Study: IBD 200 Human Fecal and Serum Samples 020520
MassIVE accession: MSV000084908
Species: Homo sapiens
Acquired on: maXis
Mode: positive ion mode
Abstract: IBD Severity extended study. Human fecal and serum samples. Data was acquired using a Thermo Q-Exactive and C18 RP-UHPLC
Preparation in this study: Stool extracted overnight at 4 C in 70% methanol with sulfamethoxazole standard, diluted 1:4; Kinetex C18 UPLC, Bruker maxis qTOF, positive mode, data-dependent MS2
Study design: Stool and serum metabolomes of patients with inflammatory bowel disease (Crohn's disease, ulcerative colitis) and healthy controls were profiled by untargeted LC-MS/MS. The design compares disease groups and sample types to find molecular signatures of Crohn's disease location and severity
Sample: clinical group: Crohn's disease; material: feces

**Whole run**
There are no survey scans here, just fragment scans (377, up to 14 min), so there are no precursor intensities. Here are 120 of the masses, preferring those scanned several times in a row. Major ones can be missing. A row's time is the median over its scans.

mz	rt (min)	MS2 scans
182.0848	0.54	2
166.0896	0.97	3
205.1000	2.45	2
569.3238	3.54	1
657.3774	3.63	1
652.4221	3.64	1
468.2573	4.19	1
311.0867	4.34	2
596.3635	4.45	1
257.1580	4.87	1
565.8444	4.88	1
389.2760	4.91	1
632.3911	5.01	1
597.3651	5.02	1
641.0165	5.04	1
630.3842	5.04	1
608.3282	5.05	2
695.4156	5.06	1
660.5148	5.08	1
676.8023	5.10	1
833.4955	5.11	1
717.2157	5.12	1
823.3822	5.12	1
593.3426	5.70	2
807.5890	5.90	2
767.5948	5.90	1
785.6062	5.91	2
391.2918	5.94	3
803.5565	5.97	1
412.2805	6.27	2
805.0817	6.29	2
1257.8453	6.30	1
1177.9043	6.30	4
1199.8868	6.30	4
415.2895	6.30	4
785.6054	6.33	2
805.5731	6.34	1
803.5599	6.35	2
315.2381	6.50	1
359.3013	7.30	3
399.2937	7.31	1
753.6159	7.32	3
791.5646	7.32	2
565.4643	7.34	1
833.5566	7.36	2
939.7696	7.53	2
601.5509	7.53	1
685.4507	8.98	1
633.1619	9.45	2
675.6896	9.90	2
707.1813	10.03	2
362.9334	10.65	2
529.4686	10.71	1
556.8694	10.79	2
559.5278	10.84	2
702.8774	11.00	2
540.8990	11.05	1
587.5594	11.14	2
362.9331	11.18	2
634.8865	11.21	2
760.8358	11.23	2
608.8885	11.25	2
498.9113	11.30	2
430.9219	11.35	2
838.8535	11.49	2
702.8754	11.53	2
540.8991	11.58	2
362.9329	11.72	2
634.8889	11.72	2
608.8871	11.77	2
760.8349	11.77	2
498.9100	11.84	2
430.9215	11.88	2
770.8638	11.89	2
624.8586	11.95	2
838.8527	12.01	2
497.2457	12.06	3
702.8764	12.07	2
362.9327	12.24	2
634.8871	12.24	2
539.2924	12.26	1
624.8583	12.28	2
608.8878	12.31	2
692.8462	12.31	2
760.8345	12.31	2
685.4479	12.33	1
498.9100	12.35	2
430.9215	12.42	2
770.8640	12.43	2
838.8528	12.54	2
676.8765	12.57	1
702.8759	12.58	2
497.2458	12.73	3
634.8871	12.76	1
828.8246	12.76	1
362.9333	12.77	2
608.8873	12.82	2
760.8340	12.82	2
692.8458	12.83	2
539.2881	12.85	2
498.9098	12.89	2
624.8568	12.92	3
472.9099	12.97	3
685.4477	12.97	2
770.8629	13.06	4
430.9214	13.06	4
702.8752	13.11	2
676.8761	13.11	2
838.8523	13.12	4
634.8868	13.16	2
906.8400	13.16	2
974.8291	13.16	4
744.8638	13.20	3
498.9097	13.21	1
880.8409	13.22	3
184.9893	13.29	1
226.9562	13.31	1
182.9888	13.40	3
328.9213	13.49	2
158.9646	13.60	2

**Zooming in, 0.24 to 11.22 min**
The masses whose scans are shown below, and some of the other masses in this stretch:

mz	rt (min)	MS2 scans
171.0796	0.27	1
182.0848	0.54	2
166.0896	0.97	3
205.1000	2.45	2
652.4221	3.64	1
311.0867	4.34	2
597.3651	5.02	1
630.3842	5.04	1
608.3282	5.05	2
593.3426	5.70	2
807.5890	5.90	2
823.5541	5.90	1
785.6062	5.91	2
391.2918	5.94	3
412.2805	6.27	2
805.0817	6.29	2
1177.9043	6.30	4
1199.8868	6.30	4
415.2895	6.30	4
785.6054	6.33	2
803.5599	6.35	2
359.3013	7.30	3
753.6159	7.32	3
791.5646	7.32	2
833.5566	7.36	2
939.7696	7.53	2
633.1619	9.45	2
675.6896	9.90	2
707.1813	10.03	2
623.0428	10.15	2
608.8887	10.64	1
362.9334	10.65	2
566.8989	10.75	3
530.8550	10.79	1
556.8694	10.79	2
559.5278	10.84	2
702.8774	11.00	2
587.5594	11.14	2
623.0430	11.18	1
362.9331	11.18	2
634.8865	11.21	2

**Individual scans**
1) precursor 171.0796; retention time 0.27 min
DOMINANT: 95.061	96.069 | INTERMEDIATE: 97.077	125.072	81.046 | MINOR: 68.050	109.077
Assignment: Likely 1-methyl-5-imidazolelactic acid, Cn1cncc1CC(O)C(=O)O (C7H10N2O3, [M+H]+).
Chance of each structure for C7H10N2O3 [M+H]+: 75% 1-methyl-5-imidazolelactic acid, Cn1cncc1CC(O)C(=O)O; 25% something else

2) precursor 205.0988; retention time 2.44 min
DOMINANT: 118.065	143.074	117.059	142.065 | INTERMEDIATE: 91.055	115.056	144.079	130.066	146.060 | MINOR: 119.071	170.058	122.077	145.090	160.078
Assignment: Precursor loses C2H5NO2 to 130.066. C11H13N2O2+; most likely C11H12N2O2 as [M+H]+. No structure assigned.
Chance of each structure for C11H12N2O2 [M+H]+: 16% Tryptophan, NC(Cc1c[nH]c2ccccc12)C(=O)O; 84% something else

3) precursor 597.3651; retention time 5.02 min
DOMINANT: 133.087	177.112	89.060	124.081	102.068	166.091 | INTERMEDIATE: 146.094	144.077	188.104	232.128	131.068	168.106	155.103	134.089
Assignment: C33H49N4O6+; most likely C33H48N4O6 as [M+H]+. No structure assigned. Likely class: Tetrapyrroles and derivatives. A better scan would help confirm this.
Chance of each structure for C33H48N4O6 [M+H]+: 47% Stercobilinogen, CCC1C(=O)NC(Cc2[nH]c(Cc3[nH]c(CC4NC(=O)C(C)C4CC)c(C)c3CCC(=O)O)c(CCC(=O)O)c2C)C1C; 53% something else

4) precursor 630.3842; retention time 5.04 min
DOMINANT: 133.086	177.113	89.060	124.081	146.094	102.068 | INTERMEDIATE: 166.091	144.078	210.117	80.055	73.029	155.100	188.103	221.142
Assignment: Ion formula probably C32H56NO11+. This ion alone may not settle the call.

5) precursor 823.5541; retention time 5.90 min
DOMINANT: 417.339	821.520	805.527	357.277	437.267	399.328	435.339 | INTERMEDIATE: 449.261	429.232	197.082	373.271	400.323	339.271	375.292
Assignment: Ion formula probably C48H80KO8+. This ion alone may not settle the call.

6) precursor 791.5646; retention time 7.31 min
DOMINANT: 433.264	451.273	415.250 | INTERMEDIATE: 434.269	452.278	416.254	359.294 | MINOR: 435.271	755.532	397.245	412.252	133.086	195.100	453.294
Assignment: Ion formula probably C48H80KO6+. This ion alone may not settle the call.

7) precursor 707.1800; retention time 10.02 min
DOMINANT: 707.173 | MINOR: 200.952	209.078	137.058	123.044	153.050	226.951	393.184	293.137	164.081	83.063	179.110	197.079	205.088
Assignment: Ion formula probably C30H36NaO18+. This ion alone may not settle the call.

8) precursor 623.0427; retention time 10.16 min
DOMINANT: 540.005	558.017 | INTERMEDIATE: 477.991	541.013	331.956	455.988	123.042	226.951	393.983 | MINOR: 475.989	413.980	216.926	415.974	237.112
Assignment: Likely inorganic or metal-containing ion. A better scan would help confirm this.

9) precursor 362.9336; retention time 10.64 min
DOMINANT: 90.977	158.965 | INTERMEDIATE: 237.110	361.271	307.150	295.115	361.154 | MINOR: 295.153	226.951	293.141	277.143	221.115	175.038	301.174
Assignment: Likely inorganic or metal-containing ion.

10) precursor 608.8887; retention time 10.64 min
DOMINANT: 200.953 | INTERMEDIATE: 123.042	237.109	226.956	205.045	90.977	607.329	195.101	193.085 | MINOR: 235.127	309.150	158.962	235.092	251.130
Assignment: Likely inorganic or metal-containing ion. A better scan would help confirm this.

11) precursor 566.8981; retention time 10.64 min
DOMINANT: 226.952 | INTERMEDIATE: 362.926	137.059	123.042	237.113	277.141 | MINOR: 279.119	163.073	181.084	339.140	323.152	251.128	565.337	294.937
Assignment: Likely inorganic or metal-containing ion. A better scan would help confirm this.

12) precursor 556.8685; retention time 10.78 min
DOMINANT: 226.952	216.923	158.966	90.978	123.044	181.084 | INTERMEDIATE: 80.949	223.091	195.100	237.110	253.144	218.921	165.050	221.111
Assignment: Likely inorganic or metal-containing ion. A better scan would help confirm this.

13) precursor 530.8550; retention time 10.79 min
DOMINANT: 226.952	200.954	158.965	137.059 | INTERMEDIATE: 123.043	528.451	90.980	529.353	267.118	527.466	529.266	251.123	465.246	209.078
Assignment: Likely inorganic or metal-containing ion. A better scan would help confirm this.

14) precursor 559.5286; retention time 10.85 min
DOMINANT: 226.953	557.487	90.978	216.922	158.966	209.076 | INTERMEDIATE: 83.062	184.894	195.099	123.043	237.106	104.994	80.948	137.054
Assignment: Likely inorganic or metal-containing ion. A better scan would help confirm this.

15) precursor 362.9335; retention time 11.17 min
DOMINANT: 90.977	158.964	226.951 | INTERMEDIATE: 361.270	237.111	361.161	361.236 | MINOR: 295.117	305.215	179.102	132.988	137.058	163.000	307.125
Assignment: Likely inorganic or metal-containing ion.

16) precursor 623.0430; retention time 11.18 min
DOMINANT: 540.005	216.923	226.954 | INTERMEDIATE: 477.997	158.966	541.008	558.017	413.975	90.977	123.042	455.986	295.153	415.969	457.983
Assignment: Likely inorganic or metal-containing ion. A better scan would help confirm this.

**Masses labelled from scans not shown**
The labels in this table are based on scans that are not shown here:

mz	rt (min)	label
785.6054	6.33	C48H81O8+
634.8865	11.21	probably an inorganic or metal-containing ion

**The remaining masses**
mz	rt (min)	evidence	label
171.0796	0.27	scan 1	likely 1-methyl-5-imidazolelactic acid, C7H10N2O3 [M+H]+
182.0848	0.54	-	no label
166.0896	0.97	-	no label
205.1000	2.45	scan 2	probably C11H12N2O2 [M+H]+
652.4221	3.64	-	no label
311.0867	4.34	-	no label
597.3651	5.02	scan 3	probably C33H48N4O6 [M+H]+
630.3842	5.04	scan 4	tentatively C32H56NO11+
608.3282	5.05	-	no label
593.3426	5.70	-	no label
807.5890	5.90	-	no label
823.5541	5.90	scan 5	tentatively C48H80KO8+
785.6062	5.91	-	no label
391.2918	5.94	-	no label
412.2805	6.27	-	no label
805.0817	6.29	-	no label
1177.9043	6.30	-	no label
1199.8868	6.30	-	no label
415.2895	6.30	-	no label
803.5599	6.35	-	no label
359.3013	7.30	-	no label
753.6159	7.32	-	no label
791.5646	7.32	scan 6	tentatively C48H80KO6+
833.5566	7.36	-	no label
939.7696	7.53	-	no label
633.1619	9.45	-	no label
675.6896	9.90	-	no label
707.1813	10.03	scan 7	tentatively C30H36NaO18+
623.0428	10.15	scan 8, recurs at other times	probably an inorganic or metal-containing ion (perhaps background, or a peak's tail)
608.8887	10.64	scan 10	probably an inorganic or metal-containing ion
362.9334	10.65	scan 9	probably an inorganic or metal-containing ion
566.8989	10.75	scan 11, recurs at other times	probably an inorganic or metal-containing ion (perhaps background, or a peak's tail)
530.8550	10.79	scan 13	probably an inorganic or metal-containing ion
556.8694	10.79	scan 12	probably an inorganic or metal-containing ion
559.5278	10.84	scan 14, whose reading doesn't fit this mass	no label
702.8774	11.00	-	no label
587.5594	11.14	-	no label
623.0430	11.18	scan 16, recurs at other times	probably an inorganic or metal-containing ion (perhaps background, or a peak's tail)
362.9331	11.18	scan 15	probably an inorganic or metal-containing ion